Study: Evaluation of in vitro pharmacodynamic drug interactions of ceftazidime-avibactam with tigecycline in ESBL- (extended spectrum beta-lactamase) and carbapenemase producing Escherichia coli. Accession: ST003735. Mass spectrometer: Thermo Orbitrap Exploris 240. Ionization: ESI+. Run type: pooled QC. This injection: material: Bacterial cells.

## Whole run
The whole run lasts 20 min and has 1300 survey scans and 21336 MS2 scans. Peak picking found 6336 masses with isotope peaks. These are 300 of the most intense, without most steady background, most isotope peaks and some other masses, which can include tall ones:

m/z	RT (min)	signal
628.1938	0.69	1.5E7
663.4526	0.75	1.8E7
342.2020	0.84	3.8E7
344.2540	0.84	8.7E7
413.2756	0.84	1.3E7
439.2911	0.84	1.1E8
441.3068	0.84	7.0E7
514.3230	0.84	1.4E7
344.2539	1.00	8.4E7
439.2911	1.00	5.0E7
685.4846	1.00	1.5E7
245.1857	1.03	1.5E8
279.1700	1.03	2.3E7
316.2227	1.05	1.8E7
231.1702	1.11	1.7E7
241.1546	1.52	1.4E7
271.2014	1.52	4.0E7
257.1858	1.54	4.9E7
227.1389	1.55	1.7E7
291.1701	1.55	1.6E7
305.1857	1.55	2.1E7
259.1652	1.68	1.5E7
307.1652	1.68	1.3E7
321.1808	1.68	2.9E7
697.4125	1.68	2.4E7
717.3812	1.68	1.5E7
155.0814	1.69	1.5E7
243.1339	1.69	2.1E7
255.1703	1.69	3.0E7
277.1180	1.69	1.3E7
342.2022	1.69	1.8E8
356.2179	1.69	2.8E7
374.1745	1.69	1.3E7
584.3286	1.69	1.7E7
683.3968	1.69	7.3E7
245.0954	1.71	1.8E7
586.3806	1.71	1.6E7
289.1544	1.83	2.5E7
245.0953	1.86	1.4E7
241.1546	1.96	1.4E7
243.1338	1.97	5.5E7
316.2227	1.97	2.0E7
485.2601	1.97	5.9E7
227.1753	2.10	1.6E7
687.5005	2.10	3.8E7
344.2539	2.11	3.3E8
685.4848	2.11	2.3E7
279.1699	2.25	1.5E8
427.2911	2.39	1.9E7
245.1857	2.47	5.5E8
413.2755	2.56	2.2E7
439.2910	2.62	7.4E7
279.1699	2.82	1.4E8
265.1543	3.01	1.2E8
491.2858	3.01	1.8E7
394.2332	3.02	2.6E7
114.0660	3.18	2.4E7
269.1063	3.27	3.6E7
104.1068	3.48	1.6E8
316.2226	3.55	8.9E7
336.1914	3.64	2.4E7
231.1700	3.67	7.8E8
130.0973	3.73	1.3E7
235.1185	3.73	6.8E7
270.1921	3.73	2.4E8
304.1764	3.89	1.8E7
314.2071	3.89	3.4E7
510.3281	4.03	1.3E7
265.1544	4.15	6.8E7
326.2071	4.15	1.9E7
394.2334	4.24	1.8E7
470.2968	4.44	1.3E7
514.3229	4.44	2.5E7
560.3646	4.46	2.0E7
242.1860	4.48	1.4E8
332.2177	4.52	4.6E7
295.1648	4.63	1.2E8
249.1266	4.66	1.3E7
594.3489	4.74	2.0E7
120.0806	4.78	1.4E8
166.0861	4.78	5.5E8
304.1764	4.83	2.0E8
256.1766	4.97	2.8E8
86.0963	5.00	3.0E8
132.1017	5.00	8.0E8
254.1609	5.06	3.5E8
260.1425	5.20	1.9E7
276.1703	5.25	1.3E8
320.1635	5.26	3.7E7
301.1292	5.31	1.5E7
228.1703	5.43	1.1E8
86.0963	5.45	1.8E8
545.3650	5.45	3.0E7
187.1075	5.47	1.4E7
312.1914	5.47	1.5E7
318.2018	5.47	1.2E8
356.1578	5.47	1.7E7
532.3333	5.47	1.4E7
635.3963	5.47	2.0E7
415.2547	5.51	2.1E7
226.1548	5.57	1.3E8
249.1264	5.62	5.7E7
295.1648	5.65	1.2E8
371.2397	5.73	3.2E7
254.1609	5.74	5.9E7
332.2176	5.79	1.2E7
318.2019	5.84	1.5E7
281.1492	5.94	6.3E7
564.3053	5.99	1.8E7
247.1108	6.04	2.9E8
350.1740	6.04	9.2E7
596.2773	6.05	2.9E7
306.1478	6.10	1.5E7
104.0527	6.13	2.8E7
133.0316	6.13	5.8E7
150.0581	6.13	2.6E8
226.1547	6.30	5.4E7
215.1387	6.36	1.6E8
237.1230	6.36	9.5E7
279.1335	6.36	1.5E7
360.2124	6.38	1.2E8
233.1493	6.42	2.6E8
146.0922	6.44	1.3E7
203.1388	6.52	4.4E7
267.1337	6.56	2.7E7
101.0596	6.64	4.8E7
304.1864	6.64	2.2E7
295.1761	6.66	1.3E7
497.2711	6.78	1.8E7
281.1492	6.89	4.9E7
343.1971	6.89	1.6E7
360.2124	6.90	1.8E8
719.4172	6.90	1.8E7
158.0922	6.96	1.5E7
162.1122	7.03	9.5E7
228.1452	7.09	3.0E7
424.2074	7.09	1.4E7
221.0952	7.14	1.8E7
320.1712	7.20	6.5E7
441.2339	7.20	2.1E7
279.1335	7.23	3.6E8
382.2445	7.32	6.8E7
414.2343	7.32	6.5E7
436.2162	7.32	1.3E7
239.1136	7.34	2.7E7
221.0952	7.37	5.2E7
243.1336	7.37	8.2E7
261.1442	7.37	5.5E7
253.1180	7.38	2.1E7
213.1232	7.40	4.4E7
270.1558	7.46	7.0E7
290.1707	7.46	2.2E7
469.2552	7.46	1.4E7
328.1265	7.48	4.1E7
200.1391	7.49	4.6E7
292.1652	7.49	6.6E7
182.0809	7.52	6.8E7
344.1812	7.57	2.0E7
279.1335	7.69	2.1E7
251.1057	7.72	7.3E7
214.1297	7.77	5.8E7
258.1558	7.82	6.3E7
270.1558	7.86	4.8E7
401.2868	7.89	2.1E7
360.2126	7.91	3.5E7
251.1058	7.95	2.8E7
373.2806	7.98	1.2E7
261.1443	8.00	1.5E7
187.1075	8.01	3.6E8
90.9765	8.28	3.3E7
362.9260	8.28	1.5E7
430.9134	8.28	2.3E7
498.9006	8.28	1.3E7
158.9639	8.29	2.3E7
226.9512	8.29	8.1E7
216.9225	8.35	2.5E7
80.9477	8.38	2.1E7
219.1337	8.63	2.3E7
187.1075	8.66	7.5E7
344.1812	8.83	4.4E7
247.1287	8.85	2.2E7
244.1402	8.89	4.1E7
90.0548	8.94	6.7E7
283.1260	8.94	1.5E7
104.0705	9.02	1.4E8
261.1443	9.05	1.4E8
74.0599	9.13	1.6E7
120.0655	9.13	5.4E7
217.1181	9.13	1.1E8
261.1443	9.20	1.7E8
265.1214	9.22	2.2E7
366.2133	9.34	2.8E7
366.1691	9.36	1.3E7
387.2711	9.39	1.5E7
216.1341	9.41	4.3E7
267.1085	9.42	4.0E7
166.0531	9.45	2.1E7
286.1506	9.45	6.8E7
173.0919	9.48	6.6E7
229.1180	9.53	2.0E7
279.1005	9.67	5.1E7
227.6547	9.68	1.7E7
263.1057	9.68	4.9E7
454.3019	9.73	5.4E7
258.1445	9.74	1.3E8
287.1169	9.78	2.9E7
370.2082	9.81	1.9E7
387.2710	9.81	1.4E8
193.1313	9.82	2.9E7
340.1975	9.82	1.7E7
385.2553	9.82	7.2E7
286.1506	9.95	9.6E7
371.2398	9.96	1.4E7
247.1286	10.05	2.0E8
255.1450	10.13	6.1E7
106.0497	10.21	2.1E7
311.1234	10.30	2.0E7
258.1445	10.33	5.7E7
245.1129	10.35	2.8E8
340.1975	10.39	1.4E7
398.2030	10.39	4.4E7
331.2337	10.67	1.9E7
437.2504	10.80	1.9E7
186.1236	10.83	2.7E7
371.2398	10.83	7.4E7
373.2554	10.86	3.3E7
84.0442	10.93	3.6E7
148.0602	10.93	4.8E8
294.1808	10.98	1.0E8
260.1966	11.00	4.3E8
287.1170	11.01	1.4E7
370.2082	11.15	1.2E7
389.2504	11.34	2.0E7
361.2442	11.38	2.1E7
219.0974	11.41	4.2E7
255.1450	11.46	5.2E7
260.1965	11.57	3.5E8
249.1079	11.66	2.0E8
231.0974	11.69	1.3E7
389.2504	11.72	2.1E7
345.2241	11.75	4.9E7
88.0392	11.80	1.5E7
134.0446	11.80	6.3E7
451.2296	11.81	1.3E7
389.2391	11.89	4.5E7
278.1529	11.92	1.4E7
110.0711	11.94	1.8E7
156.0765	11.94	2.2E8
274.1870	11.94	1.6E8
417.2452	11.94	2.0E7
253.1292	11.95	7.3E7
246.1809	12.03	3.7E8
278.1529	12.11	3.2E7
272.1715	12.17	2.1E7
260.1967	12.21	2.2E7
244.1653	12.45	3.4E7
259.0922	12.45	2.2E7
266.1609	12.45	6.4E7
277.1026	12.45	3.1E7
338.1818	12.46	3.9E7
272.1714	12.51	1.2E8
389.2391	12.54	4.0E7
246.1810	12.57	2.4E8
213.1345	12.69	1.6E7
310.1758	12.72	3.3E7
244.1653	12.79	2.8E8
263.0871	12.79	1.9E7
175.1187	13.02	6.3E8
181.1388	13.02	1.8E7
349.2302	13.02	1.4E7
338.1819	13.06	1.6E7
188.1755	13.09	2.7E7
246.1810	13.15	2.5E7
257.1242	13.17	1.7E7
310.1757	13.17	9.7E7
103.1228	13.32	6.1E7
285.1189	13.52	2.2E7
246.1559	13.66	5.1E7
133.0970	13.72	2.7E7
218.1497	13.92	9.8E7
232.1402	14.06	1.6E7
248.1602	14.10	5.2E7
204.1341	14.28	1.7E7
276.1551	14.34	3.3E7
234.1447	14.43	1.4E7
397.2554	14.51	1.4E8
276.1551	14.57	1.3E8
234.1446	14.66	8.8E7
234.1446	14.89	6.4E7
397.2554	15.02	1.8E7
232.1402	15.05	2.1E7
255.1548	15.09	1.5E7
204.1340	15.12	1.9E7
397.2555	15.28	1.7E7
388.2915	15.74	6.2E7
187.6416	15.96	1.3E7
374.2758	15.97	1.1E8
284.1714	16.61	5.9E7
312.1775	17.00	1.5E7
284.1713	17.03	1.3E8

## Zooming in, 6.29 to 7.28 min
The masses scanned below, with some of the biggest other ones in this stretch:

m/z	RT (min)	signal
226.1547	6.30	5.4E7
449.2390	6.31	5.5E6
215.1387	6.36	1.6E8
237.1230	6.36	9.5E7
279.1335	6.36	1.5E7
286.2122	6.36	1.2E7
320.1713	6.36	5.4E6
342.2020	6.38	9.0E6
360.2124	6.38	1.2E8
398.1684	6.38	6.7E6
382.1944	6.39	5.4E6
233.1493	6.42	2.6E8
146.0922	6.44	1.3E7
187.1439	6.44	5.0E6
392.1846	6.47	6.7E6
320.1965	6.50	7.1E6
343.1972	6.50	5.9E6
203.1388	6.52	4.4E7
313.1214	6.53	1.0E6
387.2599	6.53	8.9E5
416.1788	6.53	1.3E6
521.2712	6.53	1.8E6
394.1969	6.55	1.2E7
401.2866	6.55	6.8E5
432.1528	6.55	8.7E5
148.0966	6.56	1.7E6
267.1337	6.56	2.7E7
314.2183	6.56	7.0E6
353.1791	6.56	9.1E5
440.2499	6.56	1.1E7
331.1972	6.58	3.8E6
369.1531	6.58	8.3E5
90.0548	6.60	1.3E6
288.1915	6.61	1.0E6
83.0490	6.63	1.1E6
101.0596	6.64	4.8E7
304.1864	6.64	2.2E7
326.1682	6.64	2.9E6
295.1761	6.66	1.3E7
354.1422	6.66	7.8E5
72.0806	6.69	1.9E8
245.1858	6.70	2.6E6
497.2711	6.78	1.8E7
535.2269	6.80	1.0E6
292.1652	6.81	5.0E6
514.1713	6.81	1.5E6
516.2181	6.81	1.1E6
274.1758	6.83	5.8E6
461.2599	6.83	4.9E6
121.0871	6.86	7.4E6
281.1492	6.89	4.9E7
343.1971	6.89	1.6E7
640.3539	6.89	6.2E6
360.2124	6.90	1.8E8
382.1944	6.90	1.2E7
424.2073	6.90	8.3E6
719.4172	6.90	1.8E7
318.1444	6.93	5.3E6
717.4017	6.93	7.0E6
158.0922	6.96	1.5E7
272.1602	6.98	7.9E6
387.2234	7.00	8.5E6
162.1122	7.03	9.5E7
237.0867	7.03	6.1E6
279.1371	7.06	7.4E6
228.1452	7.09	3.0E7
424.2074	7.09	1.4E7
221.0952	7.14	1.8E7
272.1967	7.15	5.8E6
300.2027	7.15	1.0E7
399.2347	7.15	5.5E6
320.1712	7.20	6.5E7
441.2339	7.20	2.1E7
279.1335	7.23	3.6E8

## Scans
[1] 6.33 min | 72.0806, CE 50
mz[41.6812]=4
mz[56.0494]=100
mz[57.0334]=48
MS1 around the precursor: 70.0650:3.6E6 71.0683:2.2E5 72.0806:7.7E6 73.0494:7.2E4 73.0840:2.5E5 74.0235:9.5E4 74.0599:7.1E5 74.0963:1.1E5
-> Ion formula C4H10N+; adduct and structure open. May be an in-source fragment.

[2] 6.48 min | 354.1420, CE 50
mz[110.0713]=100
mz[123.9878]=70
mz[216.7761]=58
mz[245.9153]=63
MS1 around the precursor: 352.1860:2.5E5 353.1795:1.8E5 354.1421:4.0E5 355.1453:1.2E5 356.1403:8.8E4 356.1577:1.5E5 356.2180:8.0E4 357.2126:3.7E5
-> Ion formula C14H25KN3O5+; adduct and structure open. This ion alone may not settle the call. Much of the strong signal is not assigned to this ion.

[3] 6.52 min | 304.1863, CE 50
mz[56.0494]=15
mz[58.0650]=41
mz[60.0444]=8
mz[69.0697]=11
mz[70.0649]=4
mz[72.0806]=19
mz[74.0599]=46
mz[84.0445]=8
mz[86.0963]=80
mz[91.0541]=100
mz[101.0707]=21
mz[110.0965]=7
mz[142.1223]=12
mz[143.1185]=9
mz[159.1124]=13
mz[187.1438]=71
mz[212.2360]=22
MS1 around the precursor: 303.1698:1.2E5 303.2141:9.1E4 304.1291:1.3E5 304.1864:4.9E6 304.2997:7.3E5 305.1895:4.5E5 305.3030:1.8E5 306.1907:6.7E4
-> [M+H]+ of C13H25N3O5; a weak lead is Thr-Ile-Ala, CCC(C)C(NC(=O)C(N)C(C)O)C(=O)NC(C)C(=O)O or something close to it.

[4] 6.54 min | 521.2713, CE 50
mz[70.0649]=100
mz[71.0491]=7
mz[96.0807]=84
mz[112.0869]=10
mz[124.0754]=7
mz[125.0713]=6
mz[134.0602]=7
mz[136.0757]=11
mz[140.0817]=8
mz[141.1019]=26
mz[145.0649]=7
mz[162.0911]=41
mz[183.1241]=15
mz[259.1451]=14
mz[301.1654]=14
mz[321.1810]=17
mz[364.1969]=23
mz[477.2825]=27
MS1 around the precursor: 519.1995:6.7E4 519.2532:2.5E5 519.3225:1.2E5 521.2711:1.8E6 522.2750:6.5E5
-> Tentative formulas, best first: C24H37N6O7+ 0.19. Precursor loses CO2 to 477.2825. Small ions: 141.1019 C7H13N2O+, 136.0757 C8H10NO+, 112.0869 C5H10N3+, 96.0807 C6H10N+, 70.0649 C4H8N+. Commonly read as 70.0649 (proline immonium), though other structures fit.

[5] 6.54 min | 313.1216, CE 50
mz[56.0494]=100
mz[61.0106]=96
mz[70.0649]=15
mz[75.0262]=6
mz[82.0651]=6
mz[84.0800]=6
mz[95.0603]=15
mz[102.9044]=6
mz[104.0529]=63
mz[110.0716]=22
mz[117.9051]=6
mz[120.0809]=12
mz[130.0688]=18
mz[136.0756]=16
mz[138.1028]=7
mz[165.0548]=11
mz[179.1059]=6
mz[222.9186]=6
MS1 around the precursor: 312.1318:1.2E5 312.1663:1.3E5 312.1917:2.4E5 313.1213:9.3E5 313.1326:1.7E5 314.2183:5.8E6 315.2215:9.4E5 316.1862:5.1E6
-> Peaks explained: 130.0688 C6H12NS+, 104.0529 C4H10NS+, 61.0106 C2H5S+, 56.0494 C3H6N+. Likely Methionyl-tyrosine, CSCCC(N)C(=O)NC(Cc1ccc(O)cc1)C(=O)O or a close isomer (C14H20N2O4S, [M+H]+). Class: Carboxylic acids and derivatives.

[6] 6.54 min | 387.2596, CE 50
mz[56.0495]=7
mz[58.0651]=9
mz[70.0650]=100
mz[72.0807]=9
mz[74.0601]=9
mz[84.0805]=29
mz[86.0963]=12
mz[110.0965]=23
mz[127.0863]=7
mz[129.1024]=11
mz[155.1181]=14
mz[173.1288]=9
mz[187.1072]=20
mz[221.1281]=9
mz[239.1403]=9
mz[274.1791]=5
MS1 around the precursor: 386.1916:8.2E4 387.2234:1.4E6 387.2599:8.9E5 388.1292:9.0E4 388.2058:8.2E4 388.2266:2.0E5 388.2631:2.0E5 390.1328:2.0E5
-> Fragments: 84.0805 C5H10N+, 70.0650 C4H8N+. Tentative composition C18H35N4O5+. The spectrum may be mixed.

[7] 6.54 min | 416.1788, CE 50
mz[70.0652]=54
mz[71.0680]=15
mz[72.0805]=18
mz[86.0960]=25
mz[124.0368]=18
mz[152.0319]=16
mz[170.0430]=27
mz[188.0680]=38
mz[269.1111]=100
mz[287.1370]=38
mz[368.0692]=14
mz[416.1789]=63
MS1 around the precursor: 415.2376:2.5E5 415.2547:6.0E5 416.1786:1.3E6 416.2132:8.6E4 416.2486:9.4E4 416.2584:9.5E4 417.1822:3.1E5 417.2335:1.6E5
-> Likely Glu-Val-Phe, CC(C)C(NC(=O)C(N)CCC(=O)O)C(=O)NC(Cc1ccccc1)C(=O)O or a close isomer (C19H27N3O6, [M+Na]+).

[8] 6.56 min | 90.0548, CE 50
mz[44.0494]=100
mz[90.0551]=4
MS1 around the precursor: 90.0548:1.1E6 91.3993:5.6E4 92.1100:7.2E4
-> Tentatively Alanine, CC(N)C(=O)O (C3H7NO2, [M+H]+).
Possible structures for C3H7NO2 [M+H]+ (probability): Alanine, CC(N)C(=O)O, p=0.51; Sarcosine, CNCC(=O)O, p=0.13; none of these, p=0.36

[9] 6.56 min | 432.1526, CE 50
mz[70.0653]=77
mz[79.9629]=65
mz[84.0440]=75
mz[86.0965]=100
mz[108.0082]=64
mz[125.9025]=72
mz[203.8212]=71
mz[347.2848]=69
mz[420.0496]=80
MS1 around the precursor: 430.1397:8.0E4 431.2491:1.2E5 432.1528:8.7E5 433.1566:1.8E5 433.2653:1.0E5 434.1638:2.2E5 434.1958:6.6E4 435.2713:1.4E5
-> Appears at about the same time as scan 7, and together they fit one molecule, C19H27N3O6, as [M+Na]+ there and [M+K]+ here. That would make the ion C19H27KN3O6+.

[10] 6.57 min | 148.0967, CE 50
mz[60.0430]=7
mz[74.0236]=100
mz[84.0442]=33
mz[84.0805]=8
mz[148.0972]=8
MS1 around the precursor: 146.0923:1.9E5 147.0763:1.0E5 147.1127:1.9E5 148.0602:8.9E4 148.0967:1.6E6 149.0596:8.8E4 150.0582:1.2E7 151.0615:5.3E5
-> Ion formula C6H14NO3+; adduct and structure open. Class: Carboxylic acids and derivatives.

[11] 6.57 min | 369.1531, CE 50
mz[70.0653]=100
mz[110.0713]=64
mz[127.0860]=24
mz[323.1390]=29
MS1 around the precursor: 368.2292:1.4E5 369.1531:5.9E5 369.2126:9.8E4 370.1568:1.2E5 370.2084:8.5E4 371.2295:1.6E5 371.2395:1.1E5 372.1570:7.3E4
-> Ion C14H26KN4O5+, likely [M+K]+ of C14H26N4O5; structure open. This ion alone may not settle the call.

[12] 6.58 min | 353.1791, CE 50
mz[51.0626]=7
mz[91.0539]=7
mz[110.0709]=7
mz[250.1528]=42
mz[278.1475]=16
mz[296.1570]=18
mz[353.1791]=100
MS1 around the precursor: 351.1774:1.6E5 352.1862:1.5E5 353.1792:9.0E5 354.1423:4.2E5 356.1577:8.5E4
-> Elutes with scan 11, and together they fit one molecule, C14H26N4O5, as [M+K]+ there and [M+Na]+ here. So this ion is probably C14H26N4NaO5+.
Possible structures for C14H26N4O5 [M+Na]+ (probability): CC(C)C(N)C(=O)NC(C(=O)NCC(=O)NCC(=O)O)C(C)C, p=0.10; CC(C)C(N)C(=O)NCC(=O)NC(C(=O)NCC(=O)O)C(C)C (in silico), p=0.10; none of these, p=0.80

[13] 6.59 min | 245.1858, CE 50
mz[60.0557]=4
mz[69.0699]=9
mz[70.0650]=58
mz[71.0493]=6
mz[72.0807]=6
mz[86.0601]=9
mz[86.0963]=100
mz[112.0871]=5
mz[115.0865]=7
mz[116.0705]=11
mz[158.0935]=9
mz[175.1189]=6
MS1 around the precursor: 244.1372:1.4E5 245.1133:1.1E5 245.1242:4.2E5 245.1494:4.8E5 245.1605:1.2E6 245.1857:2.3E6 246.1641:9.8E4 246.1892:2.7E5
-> Ion C12H25N2O3+, likely [M+H]+ of C12H24N2O3; structure open. Class: Carboxylic acids and derivatives.

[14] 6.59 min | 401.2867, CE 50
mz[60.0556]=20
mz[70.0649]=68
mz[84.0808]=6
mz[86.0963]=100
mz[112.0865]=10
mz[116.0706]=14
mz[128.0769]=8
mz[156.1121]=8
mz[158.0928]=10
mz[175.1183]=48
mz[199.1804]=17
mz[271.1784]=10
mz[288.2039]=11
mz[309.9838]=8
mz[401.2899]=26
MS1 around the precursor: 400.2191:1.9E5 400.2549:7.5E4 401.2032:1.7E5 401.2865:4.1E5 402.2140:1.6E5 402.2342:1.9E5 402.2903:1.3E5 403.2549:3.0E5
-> isoleucylleucylarginine, CCC(C)C(N)C(=O)NC(CC(C)C)C(=O)NC(CCCN=C(N)N)C(=O)O or a close isomer (C18H36N6O4, [M+H]+). Class: Polypeptides.

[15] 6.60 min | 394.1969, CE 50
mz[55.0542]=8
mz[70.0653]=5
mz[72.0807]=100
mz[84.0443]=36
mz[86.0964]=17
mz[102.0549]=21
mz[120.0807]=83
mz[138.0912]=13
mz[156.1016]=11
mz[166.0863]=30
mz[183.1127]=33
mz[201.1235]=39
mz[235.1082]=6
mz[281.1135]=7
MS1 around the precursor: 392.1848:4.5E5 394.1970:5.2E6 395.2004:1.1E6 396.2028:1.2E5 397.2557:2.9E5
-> Comes out with scan 7, and together they fit one molecule, C19H27N3O6, as [M+Na]+ there and [M+H]+ here. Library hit: Glu-Val-Phe; C19H27N3O6; [M+H]+; O=C(O)CCC(N)C(=O)NC(C(=O)NC(Cc1ccccc1)C(=O)O)C(C)C.

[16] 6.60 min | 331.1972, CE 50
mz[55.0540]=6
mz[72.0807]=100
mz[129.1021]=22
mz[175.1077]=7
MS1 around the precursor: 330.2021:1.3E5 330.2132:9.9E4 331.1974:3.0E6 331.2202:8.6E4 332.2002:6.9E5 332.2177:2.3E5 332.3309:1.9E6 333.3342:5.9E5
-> Appears at about the same time as scan 11, and together they fit one molecule, C14H26N4O5, as [M+K]+ there and [M+H]+ here. So this ion is probably C14H27N4O5+.

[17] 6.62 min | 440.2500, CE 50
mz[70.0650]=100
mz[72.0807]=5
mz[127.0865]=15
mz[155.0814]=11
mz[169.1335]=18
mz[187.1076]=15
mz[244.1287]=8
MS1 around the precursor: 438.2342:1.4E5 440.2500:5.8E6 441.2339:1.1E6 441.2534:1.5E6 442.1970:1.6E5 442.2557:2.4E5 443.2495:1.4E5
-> Ion C20H34N5O6+, likely [M+H]+ of C20H33N5O6; structure open.
Possible structures for C20H33N5O6 [M+H]+ (probability): CC(NC(=O)C1CCCN1C(=O)CNC(=O)C(NC(=O)C1CCCN1)C(C)C)C(=O)O (in silico), p=0.17; CC(NC(=O)C1CCCN1C(=O)CNC(=O)C1CCCN1C(=O)C(N)C(C)C)C(=O)O (in silico), p=0.03; none of these, p=0.80

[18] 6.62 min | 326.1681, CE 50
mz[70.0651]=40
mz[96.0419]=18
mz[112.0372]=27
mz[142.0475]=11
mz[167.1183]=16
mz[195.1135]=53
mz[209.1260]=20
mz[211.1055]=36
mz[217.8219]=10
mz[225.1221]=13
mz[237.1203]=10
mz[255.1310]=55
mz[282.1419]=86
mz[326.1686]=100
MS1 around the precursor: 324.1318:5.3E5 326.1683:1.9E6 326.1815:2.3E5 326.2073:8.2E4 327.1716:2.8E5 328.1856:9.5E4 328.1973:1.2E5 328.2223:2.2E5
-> Elutes with scan 3, and together they fit one molecule, C13H25N3O5, as [M+H]+ there and [M+Na]+ here. That would make the ion C13H25N3NaO5+.
Possible structures for C13H25N3O5 [M+Na]+ (probability): Thr-Ile-Ala, CCC(C)C(NC(=O)C(N)C(C)O)C(=O)NC(C)C(=O)O, p=0.06; Thr-Leu-Ala, CC(C)CC(NC(=O)C(N)C(C)O)C(=O)NC(C)C(=O)O, p=0.05; none of these, p=0.89

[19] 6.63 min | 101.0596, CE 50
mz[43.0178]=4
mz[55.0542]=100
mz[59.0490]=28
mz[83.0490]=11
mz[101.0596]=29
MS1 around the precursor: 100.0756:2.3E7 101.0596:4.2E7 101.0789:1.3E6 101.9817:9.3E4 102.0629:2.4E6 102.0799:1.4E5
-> Ion formula C5H9O2+; adduct and structure open.

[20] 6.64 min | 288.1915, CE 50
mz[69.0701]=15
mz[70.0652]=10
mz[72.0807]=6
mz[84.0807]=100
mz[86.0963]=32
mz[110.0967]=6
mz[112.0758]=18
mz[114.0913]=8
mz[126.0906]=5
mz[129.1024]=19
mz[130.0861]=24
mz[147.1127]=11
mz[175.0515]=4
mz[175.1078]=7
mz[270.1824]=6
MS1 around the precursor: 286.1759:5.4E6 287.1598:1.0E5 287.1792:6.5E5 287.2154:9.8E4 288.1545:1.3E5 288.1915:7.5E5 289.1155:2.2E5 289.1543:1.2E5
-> Ion C13H26N3O4+, likely [M+H]+ of C13H25N3O4; structure open. Class: Carboxylic acids and derivatives.

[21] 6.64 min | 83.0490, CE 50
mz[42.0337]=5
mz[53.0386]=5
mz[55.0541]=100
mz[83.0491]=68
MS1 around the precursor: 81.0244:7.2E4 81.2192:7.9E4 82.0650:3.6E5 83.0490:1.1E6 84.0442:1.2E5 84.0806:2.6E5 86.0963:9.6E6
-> Comes out with scan 19, which has this ion among its fragments, so it may be a piece formed before the scan. Without that clue: Fragment formulas: 55.0541 C4H7+, 53.0386 C4H5+. Ion formula C5H7O+; adduct and structure open.

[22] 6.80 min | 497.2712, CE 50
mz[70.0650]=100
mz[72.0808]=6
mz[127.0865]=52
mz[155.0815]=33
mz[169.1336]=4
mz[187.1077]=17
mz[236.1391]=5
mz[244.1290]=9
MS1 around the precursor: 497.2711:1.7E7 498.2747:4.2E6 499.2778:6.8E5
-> Fragment formulas: 155.0815 C7H11N2O2+, 127.0865 C6H11N2O+, 70.0650 C4H8N+. [M+H]+ of C22H36N6O7; a weak lead is CC(NC(=O)C1CCCN1C(=O)CNC(=O)C(NC(=O)C1CCCN1C(=O)CN)C(C)C)C(=O)O or something close to it. Class: Polypeptides.

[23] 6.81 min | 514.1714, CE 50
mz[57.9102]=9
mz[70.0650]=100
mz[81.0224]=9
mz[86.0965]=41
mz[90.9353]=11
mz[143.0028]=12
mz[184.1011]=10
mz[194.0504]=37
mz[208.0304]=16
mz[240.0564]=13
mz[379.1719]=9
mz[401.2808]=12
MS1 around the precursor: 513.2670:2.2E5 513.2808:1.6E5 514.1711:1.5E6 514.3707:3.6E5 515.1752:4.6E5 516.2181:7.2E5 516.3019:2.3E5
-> Small ions: 86.0965 C5H12N+, 70.0650 C4H8N+. Commonly read as 86.0965 (leucine or isoleucine immonium), 70.0650 (proline immonium), though other structures fit.

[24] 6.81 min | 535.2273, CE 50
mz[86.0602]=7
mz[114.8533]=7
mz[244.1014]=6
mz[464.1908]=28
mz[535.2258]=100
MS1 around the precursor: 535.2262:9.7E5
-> Comes out with scan 22, and together they fit one molecule, C22H36N6O7, as [M+H]+ there and [M+K]+ here. [M+K]+ of C22H36N6O7; a weak lead is CC(NC(=O)C1CCCN1C(=O)CNC(=O)C(NC(=O)C1CCCN1C(=O)CN)C(C)C)C(=O)O or something close to it. Class: Polypeptides. This ion alone may not settle the call.

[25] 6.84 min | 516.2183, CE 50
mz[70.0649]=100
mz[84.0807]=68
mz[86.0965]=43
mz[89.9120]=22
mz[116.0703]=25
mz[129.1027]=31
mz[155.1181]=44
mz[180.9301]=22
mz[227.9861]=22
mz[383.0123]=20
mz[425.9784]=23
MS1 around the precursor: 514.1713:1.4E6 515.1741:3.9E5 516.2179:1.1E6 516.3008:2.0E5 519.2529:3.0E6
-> Small ions: 155.1181 C8H15N2O+, 116.0703 C5H10NO2+, 86.0965 C5H12N+, 84.0807 C5H10N+, 70.0649 C4H8N+. Commonly read as 86.0965 (leucine or isoleucine immonium), 84.0807 (lysine or pipecolate immonium), 70.0649 (proline immonium), though other structures fit.

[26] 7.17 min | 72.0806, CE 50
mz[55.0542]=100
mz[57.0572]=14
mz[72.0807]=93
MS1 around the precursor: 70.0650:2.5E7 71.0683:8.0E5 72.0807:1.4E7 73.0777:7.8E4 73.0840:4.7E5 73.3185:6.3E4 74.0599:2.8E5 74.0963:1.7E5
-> Ion formula C4H10N+; adduct and structure open. May be an in-source fragment.

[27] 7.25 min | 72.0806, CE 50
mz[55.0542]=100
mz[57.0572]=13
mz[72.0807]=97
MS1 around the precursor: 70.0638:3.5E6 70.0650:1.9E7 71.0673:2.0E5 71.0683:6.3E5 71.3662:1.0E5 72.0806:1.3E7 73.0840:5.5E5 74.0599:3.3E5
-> Ion formula C4H10N+; adduct and structure open.

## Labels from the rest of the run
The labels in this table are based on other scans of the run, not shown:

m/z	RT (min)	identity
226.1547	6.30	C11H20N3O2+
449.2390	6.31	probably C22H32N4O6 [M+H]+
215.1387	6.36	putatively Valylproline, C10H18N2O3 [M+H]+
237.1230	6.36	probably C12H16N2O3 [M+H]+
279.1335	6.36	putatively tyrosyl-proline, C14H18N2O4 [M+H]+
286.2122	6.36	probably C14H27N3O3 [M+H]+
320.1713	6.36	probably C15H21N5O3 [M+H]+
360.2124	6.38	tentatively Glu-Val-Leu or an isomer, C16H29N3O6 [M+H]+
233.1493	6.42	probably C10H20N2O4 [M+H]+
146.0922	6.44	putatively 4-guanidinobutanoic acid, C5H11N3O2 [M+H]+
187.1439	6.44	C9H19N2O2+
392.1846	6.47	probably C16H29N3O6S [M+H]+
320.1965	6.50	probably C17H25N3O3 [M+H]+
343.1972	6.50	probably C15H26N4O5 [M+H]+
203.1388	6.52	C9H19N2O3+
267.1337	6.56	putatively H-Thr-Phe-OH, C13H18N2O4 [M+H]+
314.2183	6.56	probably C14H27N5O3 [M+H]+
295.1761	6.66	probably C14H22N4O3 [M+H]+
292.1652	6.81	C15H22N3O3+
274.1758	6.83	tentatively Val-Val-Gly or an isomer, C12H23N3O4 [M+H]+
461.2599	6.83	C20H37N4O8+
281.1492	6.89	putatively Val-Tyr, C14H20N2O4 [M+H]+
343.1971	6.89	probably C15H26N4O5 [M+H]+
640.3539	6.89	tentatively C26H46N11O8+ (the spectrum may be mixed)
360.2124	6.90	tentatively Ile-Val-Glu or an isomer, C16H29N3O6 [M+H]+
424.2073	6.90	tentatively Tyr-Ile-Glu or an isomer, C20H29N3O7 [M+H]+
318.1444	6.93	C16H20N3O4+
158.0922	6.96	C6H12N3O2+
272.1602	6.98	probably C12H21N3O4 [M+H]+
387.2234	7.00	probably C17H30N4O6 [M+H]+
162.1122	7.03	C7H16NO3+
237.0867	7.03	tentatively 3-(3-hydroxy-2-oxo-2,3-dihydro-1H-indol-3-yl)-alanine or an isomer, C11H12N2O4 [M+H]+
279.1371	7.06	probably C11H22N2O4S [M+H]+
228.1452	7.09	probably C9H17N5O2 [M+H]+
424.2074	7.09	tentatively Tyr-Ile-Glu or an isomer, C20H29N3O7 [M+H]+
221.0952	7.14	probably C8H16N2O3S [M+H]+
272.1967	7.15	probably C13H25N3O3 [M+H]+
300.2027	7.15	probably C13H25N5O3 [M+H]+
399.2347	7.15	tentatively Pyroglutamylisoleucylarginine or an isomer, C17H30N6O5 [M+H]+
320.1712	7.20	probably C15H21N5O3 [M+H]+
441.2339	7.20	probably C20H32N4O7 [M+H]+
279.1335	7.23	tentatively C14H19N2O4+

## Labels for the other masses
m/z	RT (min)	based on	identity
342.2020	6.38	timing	probably [M+H-H2O]+ of the molecule that gives 360.2124 (tentatively Glu-Val-Leu or an isomer)
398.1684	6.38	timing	probably [M+K]+ of the molecule that gives 360.2124 (tentatively Glu-Val-Leu or an isomer)
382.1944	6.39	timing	probably [M+Na]+ of the molecule that gives 360.2124 (tentatively Glu-Val-Leu or an isomer)
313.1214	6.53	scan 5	likely Methionyl-tyrosine or an isomer, C14H20N2O4S [M+H]+
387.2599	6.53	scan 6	tentatively C18H35N4O5+ (the spectrum may be mixed)
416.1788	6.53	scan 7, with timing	probably [M+Na]+ of the molecule that gives 394.1969 (putatively Glu-Val-Phe)
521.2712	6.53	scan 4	unlabelled
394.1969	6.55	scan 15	putatively Glu-Val-Phe, C19H27N3O6 [M+H]+
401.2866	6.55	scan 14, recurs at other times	isoleucylleucylarginine or an isomer, C18H36N6O4 [M+H]+ (perhaps background, or a peak's tail)
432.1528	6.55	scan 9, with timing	probably [M+K]+ of the molecule that gives 394.1969 (putatively Glu-Val-Phe)
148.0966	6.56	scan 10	C6H14NO3+
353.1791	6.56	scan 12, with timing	probably [M+Na]+ of the molecule that gives 331.1972 (C14H26N4O5)
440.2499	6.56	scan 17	probably C20H33N5O6 [M+H]+
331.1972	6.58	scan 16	probably C14H26N4O5 [M+H]+
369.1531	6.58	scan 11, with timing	probably [M+K]+ of the molecule that gives 331.1972 (C14H26N4O5)
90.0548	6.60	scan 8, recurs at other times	tentatively Alanine, C3H7NO2 [M+H]+ (perhaps background, or a peak's tail)
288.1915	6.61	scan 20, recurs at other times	probably C13H25N3O4 [M+H]+ (perhaps background, or a peak's tail)
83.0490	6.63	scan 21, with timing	C5H7O+, probably an in-source fragment of the molecule that gives 101.0596 (C5H9O2+)
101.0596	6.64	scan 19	C5H9O2+
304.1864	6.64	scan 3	tentatively Thr-Ile-Ala or an isomer, C13H25N3O5 [M+H]+
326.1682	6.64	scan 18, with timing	probably [M+Na]+ of the molecule that gives 304.1864 (tentatively Thr-Ile-Ala or an isomer)
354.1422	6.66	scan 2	probably C14H25KN3O5+ (the spectrum may be mixed)
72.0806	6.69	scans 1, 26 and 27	C4H10N+
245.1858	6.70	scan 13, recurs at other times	probably C12H24N2O3 [M+H]+ (perhaps background, or a peak's tail)
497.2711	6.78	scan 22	tentatively CC(NC(=O)C1CCCN1C(=O)CNC(=O)C(NC(=O)C1CCCN1C(=O)CN)C(C)C)C(=O)O or an isomer, C22H36N6O7 [M+H]+
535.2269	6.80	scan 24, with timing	probably [M+K]+ of the molecule that gives 497.2711 (C22H36N6O7)
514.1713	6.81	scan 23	unlabelled
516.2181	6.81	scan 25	unlabelled
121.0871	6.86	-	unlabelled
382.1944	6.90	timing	probably [M+Na]+ of the molecule that gives 360.2124 (tentatively Ile-Val-Glu or an isomer)
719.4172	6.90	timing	probably [2M+H]+ of the molecule that gives 360.2124 (tentatively Ile-Val-Glu or an isomer)
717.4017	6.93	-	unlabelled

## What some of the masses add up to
- At 6.38 min, 4 masses probably come from one molecule, tentatively Glu-Val-Leu or an isomer (C16H29N3O6): 360.2124 [M+H]+, 382.1944 [M+Na]+, 398.1684 [M+K]+ and 342.2020 [M+H-H2O]+.
- At 6.55 min, 3 masses probably come from one molecule, putatively Glu-Val-Phe (C19H27N3O6): 394.1969 [M+H]+, 416.1788 [M+Na]+ and 432.1528 [M+K]+.
- At 6.58 min, 3 masses probably come from one molecule, C14H26N4O5: 331.1972 [M+H]+, 353.1791 [M+Na]+ and 369.1531 [M+K]+.
- At 6.64 min, 2 masses probably come from one molecule, tentatively Thr-Ile-Ala or an isomer (C13H25N3O5): 304.1864 [M+H]+ and 326.1682 [M+Na]+.
- At 6.78 min, 2 masses probably come from one molecule, tentatively CC(NC(=O)C1CCCN1C(=O)CNC(=O)C(NC(=O)C1CCCN1C(=O)CN)C(C)C)C(=O)O or an isomer (C22H36N6O7): 497.2711 [M+H]+ and 535.2269 [M+K]+.
- At 6.90 min, 3 masses probably come from one molecule, tentatively Ile-Val-Glu or an isomer (C16H29N3O6): 360.2124 [M+H]+, 382.1944 [M+Na]+ and 719.4172 [2M+H]+.